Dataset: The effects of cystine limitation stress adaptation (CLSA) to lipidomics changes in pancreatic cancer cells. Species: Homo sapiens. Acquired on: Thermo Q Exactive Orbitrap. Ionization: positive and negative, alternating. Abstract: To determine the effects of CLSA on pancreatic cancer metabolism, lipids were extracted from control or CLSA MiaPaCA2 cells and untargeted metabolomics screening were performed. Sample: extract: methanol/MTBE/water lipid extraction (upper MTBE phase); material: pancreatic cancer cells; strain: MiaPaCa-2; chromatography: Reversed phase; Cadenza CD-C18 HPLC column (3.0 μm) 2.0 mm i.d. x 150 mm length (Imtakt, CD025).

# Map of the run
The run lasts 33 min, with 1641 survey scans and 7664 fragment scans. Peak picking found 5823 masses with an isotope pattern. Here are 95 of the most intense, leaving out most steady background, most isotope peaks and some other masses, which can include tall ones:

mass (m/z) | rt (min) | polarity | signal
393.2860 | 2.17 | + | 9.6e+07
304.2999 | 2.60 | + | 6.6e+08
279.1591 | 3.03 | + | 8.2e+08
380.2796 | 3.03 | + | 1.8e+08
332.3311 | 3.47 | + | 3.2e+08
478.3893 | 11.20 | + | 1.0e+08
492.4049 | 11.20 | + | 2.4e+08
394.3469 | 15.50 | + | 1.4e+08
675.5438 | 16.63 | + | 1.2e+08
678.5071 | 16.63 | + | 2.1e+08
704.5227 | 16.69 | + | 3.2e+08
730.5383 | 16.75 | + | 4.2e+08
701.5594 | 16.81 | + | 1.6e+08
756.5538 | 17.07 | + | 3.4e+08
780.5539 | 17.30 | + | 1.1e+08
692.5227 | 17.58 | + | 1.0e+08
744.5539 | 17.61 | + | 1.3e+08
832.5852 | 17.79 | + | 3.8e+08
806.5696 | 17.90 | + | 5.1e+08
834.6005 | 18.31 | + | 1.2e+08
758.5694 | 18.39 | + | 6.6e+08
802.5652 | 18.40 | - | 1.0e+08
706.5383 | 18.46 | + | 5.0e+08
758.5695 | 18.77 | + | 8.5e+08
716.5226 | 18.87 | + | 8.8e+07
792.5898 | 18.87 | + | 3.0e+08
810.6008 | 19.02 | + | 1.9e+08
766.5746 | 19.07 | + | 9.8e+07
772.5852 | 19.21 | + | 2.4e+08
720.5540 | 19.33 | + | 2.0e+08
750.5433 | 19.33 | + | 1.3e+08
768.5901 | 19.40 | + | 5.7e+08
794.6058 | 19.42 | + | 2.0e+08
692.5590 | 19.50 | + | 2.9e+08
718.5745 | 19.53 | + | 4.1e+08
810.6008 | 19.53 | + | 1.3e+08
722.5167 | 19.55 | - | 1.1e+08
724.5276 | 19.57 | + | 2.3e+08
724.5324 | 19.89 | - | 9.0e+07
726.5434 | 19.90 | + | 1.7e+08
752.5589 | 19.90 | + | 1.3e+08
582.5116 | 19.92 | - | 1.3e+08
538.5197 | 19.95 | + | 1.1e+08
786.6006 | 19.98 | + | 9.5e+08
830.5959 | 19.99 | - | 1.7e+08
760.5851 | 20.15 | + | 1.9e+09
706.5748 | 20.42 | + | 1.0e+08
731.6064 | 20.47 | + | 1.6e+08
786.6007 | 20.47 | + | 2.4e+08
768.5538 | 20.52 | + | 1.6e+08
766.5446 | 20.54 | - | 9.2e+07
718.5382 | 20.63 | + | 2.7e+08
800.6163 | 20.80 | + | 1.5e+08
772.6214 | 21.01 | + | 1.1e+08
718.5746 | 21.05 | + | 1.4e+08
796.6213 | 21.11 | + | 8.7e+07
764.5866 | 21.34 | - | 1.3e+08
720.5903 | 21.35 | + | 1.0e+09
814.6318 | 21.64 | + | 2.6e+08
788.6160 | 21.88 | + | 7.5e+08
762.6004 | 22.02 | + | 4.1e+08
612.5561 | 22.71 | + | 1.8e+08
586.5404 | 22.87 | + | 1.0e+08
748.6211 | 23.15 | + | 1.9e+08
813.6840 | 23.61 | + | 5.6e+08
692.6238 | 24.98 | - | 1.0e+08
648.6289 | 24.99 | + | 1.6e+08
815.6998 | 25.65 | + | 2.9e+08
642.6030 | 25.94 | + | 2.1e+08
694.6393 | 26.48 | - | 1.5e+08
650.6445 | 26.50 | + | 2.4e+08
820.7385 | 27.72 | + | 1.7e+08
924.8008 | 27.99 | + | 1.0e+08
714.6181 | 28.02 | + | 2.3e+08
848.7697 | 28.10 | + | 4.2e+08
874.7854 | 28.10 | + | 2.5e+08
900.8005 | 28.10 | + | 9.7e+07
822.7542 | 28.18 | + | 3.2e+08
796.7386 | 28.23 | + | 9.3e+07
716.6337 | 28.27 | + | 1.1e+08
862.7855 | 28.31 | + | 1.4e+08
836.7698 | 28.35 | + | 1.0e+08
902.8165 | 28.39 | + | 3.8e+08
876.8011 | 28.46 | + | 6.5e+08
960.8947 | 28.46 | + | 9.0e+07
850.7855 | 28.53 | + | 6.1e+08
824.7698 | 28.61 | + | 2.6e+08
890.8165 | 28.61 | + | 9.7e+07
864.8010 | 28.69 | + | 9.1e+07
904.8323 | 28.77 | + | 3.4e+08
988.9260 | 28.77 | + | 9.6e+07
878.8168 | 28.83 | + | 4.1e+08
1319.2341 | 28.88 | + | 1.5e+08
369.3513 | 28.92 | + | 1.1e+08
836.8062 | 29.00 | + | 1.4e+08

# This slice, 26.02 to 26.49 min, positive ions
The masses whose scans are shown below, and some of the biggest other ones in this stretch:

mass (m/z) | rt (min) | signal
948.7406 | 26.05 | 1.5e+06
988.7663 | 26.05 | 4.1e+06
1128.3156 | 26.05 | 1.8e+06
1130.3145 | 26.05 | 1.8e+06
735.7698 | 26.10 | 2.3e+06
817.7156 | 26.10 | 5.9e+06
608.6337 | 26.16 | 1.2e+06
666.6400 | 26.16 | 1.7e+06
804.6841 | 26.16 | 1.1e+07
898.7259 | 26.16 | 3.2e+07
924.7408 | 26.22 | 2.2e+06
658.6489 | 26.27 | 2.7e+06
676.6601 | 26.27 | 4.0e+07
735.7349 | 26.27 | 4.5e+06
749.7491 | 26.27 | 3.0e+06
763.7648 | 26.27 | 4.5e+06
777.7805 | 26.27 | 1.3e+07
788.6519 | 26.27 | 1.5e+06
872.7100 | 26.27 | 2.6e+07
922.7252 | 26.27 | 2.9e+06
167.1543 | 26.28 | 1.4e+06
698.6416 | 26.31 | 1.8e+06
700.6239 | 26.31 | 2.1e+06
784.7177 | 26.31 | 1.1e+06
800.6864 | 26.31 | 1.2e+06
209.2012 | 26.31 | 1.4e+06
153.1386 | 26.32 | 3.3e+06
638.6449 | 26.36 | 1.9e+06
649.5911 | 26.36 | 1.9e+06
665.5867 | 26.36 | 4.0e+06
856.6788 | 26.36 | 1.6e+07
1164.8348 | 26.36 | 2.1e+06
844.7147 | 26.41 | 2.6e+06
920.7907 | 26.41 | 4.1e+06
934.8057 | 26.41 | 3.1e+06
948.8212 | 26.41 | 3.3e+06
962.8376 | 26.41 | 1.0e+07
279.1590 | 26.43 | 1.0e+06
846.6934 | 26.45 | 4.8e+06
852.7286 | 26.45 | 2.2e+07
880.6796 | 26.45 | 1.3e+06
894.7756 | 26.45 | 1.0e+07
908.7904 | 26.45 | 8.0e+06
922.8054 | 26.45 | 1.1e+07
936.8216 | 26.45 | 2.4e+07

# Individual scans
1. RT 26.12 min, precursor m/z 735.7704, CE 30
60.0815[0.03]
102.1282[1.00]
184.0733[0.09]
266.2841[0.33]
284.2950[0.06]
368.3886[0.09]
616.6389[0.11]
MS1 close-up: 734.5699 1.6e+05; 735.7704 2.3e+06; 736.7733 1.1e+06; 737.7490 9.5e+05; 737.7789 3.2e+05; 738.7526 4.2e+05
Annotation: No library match. Tentative formulas, best first: C48H99N2O2+, score 0.57. Assuming C48H99N2O2+: fragment formulas: 368.3886 C24H50NO+, 284.2950 C18H38NO+, 266.2841 C18H36N+, 102.1282 C6H16N+.

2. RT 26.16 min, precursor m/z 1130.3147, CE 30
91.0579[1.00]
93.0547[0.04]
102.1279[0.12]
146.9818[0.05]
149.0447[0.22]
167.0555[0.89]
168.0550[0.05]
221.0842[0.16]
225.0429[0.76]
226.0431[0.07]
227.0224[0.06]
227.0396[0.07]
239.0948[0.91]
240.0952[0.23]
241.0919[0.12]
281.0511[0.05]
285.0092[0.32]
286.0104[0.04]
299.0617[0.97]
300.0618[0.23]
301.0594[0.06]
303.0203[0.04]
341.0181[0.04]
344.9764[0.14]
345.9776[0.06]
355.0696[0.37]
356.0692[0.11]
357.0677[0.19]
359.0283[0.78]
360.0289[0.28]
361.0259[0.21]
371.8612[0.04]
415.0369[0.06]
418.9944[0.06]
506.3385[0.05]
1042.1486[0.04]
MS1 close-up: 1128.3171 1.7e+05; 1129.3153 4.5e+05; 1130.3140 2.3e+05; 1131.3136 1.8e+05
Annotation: Reads as siloxane background ion.

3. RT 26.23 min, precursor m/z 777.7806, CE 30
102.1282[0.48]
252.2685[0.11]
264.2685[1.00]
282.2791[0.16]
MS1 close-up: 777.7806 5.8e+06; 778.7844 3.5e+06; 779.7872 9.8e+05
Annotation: Tentative composition C50H101N2O3+.
Annotated peaks:
282.2791 C18H36NO+
264.2685 C18H34N+
252.2685 C17H34N+
102.1282 C6H16N+

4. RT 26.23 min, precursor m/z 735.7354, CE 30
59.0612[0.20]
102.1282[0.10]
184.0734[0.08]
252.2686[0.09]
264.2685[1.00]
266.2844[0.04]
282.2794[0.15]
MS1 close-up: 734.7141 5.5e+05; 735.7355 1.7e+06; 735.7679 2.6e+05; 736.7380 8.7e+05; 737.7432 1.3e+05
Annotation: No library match. Tentative formulas, best first: C47H95N2O3+, score 0.49. Fragments with one fitting formula: 102.1282 C6H16N+, 59.0612 C2H7N2+.

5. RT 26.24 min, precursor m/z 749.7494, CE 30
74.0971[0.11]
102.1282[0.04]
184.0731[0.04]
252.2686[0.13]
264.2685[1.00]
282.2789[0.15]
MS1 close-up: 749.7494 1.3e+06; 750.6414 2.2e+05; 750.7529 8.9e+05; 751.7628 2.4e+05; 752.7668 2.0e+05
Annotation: Tentative composition C48H97N2O3+.
Annotated peaks:
282.2789 C18H36NO+
264.2685 C18H34N+
252.2686 C17H34N+
74.0971 C4H12N+

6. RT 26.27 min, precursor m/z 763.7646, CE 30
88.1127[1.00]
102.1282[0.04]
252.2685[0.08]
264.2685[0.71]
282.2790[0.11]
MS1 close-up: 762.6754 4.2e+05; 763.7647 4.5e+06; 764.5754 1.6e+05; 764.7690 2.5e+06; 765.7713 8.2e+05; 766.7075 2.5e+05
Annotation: Tentatively the lipid Cer 49:2;O2 (C49H95NO3, [M+NH4]+).
Annotated peaks:
282.2790 C18H36NO+
264.2685 C18H34N+
252.2685 C17H34N+
88.1127 C5H14N+

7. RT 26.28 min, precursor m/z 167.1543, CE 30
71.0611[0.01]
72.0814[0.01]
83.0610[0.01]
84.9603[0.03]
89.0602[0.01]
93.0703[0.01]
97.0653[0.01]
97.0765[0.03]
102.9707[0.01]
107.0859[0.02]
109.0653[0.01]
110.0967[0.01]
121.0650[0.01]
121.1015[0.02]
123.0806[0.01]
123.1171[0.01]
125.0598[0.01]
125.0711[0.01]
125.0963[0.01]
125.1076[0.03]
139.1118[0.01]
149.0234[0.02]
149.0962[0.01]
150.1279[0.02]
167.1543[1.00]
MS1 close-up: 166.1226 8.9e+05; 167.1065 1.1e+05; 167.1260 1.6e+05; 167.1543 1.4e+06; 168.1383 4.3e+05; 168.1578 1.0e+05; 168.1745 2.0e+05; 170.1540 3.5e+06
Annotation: Tentative composition C10H19N2+.
Annotated peaks:
167.1543 precursor
150.1279 C10H16N+ (NH3 lost)
125.1076 C7H13N2+ (C3H6 lost)
123.1171 C9H15+ (CH4N2 lost)
121.1015 C9H13+ (CH6N2 lost)
110.0967 C7H12N+ (C3H7N lost)
107.0859 C8H11+ (C2H8N2 lost)
97.0765 C5H9N2+ (C5H10 lost)
93.0703 C7H9+ (C3H10N2 lost)
83.0610 C4H7N2+ (C6H12 lost)
72.0814 C4H10N+ (C6H9N lost)
71.0611 C3H7N2+ (C7H12 lost)

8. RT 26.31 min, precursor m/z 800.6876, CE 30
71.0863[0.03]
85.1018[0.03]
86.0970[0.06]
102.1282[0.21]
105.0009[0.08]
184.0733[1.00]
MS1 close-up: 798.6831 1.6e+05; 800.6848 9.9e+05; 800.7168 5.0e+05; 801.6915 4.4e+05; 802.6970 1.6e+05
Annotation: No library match. Formula: undetermined. Fragments with one fitting formula: 102.1282 C6H16N+, 86.0970 C5H12N+.

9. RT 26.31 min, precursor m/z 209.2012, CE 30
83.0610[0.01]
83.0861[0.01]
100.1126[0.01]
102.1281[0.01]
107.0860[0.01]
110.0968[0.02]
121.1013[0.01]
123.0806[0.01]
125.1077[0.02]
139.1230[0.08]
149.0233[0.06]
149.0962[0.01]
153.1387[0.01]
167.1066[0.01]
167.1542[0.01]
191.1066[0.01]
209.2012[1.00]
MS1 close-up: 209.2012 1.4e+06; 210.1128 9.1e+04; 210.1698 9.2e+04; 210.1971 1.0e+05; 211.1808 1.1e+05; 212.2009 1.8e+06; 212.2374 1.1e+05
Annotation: Tentative composition C13H25N2+.
Annotated peaks:
209.2012 precursor
167.1542 C10H19N2+ (C3H6 lost)
153.1387 C9H17N2+ (C4H8 lost)
139.1230 C8H15N2+ (C5H10 lost)
125.1077 C7H13N2+ (C6H12 lost)
121.1013 C9H13+ (C4H12N2 lost)
110.0968 C7H12N+ (C6H13N lost)
107.0860 C8H11+
102.1281 C6H16N+
100.1126 C6H14N+
83.0861 C6H11+
83.0610 C4H7N2+

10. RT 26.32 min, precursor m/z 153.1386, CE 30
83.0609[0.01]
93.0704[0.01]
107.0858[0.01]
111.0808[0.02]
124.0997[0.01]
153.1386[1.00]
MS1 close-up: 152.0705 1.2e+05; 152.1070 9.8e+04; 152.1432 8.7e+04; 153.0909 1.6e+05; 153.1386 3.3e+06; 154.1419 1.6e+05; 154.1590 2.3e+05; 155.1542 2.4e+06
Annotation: Tentative composition C9H17N2+.
Annotated peaks:
153.1386 precursor
107.0858 C8H11+ (CH6N2 lost)
93.0704 C7H9+ (C2H8N2 lost)
83.0609 C4H7N2+ (C5H10 lost)

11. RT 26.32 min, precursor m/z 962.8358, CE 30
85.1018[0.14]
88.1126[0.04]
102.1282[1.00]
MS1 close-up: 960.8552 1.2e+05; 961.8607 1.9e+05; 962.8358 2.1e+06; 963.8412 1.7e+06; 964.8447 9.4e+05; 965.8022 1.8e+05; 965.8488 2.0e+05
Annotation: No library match. Formula: undetermined. Fragments with one fitting formula: 102.1282 C6H16N+, 85.1018 C6H13+.

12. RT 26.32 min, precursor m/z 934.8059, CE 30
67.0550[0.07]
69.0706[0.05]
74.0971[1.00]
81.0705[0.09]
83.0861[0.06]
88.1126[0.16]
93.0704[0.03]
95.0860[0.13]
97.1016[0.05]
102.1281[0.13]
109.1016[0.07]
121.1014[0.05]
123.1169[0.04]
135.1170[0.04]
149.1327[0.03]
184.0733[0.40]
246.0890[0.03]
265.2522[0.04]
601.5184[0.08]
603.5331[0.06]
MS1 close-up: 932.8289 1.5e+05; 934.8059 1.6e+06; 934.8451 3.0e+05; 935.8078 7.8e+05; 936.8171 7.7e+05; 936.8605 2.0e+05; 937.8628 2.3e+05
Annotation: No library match. Formula: undetermined. Fragments with one fitting formula: 121.1014 C9H13+, 109.1016 C8H13+, 102.1281 C6H16N+, 95.0860 C7H11+, 88.1126 C5H14N+, 83.0861 C6H11+, 81.0705 C6H9+, 74.0971 C4H12N+, 67.0550 C5H7+.

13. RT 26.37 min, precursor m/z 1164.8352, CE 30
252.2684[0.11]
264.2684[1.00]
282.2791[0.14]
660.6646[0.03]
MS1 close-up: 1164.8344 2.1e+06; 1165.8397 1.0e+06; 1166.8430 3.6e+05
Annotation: Tentatively iGb3Cer d18:1/26:0, CCCCCCCCCCCCCC=CC(O)C(COC1OC(CO)C(OC2OC(CO)C(O)C(OC3OC(CO)C(O)C(O)C3O)C2O)C(O)C1O)NC(=O)CCCCCCCCCCCCCCCCCCCCCCCCC or a related isomer (C62H117NO18, [M+H]+). Class: Sphingolipids.
Chance of each structure for C62H117NO18 [M+H]+:
0.14 iGb3Cer d18:1/26:0, CCCCCCCCCCCCCC=CC(O)C(COC1OC(CO)C(OC2OC(CO)C(O)C(OC3OC(CO)C(O)C(O)C3O)C2O)C(O)C1O)NC(=O)CCCCCCCCCCCCCCCCCCCCCCCCC
0.09 CCCCCCCCCCCCCC=CC(O)C(COC1OC(COC2OC(CO)C(OC3OC(CO)C(O)C(O)C3O)C(O)C2O)C(O)C(O)C1O)NC(=O)CCCCCCCCCCCCCCCCCCCCCCCCC
0.07 CCCCCCCCCCCCCC=CC(O)C(COC1OC(CO)C(OC2OC(CO)C(OC3OC(CO)C(O)C(O)C3O)C(O)C2O)C(O)C1O)NC(=O)CCCCCCCCCCCCCCCCCCCCCCCCC
0.70 other
Annotated peaks:
282.2791 C18H36NO+
264.2684 C18H34N+
252.2684 C17H34N+

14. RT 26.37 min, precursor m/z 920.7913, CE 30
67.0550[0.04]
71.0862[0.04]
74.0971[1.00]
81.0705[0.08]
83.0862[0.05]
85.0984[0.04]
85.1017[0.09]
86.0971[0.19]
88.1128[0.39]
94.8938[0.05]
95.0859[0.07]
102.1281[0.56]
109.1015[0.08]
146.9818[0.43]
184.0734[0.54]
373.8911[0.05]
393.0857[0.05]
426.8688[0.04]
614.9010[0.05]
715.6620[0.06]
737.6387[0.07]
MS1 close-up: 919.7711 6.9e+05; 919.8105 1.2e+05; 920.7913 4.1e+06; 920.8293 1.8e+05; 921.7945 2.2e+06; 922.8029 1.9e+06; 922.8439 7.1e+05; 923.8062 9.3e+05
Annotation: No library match. Formula: undetermined. Fragments with one fitting formula: 109.1015 C8H13+, 102.1281 C6H16N+, 95.0859 C7H11+, 88.1128 C5H14N+, 86.0971 C5H12N+, 85.1017 C6H13+, 83.0862 C6H11+, 81.0705 C6H9+, 74.0971 C4H12N+.

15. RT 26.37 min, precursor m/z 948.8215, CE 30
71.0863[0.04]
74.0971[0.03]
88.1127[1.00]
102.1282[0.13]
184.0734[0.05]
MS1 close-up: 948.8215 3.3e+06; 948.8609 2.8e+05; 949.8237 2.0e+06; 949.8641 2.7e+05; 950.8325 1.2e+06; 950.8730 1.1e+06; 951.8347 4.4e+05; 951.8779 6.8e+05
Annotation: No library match. Formula: undetermined. Fragments with one fitting formula: 102.1282 C6H16N+, 88.1127 C5H14N+.

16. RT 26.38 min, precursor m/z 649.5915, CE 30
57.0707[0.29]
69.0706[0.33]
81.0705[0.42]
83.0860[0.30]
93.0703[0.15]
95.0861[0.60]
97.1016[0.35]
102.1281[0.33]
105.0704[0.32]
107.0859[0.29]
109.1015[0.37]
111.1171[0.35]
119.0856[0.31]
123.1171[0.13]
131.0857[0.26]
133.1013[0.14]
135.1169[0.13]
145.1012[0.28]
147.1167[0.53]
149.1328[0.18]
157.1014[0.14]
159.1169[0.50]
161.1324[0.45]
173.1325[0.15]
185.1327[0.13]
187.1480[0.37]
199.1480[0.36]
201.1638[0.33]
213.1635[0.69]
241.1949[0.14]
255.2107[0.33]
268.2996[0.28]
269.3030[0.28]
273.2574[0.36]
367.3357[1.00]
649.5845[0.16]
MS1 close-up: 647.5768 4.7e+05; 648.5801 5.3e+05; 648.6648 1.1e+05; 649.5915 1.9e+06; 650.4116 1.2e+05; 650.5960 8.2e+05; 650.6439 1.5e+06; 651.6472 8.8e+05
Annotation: Tentative composition C45H77O2+.
Annotated peaks:
367.3357 C27H43+
273.2574 C20H33+
255.2107 C19H27+
241.1949 C18H25+
213.1635 C16H21+
201.1638 C15H21+
199.1480 C15H19+
187.1480 C14H19+
185.1327 C14H17+
173.1325 C13H17+
161.1324 C12H17+
159.1169 C12H15+
157.1014 C12H13+
149.1328 C11H17+
147.1167 C11H15+
145.1012 C11H13+
135.1169 C10H15+
133.1013 C10H13+
131.0857 C10H11+
123.1171 C9H15+
119.0856 C9H11+
111.1171 C8H15+
109.1015 C8H13+
107.0859 C8H11+
105.0704 C8H9+
97.1016 C7H13+
95.0861 C7H11+
93.0703 C7H9+
83.0860 C6H11+
81.0705 C6H9+
69.0706 C5H9+
57.0707 C4H9+

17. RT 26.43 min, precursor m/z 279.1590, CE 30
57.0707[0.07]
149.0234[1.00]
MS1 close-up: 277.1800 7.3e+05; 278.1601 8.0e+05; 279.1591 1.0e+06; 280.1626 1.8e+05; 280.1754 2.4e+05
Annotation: C16H23O4+; most likely C16H22O4 as [M+H]+. No structure assigned.
Annotated peaks:
149.0234 C8H5O3+
57.0707 C4H9+

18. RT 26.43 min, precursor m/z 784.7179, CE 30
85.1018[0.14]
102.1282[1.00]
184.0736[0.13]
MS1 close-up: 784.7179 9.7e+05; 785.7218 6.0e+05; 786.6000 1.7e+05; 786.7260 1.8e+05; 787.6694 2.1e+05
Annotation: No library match. Formula: undetermined. Fragments with one fitting formula: 102.1282 C6H16N+, 85.1018 C6H13+.

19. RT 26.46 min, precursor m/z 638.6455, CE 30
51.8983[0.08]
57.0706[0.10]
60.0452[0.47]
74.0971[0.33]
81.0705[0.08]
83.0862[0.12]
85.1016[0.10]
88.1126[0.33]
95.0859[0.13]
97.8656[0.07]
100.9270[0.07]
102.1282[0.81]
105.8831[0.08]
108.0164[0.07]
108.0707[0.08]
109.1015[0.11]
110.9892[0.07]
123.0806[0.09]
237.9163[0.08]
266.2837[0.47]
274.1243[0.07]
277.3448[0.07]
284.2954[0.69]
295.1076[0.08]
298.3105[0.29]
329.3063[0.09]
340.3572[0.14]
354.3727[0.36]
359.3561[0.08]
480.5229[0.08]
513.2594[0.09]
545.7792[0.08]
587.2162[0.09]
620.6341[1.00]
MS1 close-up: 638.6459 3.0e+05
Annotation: Tentatively the lipid Cer 41:0;O2 (C41H83NO3, [M+H]+).
Annotated peaks:
620.6341 C41H82NO2+ (H2O lost)
354.3727 C23H48NO+
340.3572 C22H46NO+
329.3063 C20H41O3+
298.3105 C19H40NO+
284.2954 C18H38NO+
266.2837 C18H36N+
123.0806 C8H11O+
109.1015 C8H13+
102.1282 C6H16N+
95.0859 C7H11+
88.1126 C5H14N+
85.1016 C6H13+
83.0862 C6H11+
81.0705 C6H9+
74.0971 C4H12N+
60.0452 C2H6NO+
57.0706 C4H9+

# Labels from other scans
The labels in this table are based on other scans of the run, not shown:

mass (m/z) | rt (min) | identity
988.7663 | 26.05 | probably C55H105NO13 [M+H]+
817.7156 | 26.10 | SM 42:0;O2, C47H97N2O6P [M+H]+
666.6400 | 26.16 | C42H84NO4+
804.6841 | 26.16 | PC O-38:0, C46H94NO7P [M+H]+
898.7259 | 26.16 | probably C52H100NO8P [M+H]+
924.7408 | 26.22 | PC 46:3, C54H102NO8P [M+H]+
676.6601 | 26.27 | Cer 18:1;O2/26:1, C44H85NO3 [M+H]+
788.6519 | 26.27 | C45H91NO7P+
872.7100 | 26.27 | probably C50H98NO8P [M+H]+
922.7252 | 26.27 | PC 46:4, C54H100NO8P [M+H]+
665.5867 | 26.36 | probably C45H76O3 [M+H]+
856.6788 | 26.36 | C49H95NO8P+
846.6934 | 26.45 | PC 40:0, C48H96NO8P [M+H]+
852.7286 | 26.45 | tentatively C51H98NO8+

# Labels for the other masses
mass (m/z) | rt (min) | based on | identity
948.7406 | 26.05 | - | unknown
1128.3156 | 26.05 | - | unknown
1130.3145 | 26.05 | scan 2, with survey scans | probably an isotope peak of 1128.3156
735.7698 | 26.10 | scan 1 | unknown
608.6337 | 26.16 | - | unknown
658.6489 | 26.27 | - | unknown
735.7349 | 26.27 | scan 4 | unknown
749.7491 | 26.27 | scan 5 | tentatively C48H97N2O3+
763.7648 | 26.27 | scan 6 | tentatively Cer 49:2;O2, C49H95NO3 [M+NH4]+
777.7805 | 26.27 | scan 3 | tentatively C50H101N2O3+
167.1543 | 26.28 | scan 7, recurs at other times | tentatively C10H19N2+ (perhaps background, or a peak's tail)
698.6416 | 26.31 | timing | probably [M+Na]+ of the molecule that gives 676.6601 (Cer 18:1;O2/26:1)
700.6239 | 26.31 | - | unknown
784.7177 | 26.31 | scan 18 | unknown
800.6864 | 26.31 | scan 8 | unknown
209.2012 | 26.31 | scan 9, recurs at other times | tentatively C13H25N2+ (perhaps background, or a peak's tail)
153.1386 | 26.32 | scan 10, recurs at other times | tentatively C9H17N2+ (perhaps background, or a peak's tail)
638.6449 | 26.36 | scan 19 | tentatively Cer 41:0;O2, C41H83NO3 [M+H]+
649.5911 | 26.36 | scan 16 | tentatively C45H77O2+
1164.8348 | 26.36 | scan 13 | tentatively iGb3Cer d18:1/26:0 or an isomer, C62H117NO18 [M+H]+
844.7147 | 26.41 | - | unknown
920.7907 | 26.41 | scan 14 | unknown
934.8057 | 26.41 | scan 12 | unknown
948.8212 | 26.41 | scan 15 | unknown
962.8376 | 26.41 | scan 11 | unknown
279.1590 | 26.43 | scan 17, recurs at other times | probably C16H22O4 [M+H]+ (perhaps background, or a peak's tail)
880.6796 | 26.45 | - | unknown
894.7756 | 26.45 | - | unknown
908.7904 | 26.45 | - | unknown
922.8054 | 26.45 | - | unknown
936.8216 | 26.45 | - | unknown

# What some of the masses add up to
- At 26.27 min, 2 masses probably come from one molecule, Cer 18:1;O2/26:1 (C44H85NO3): 676.6601 [M+H]+ and 698.6416 [M+Na]+.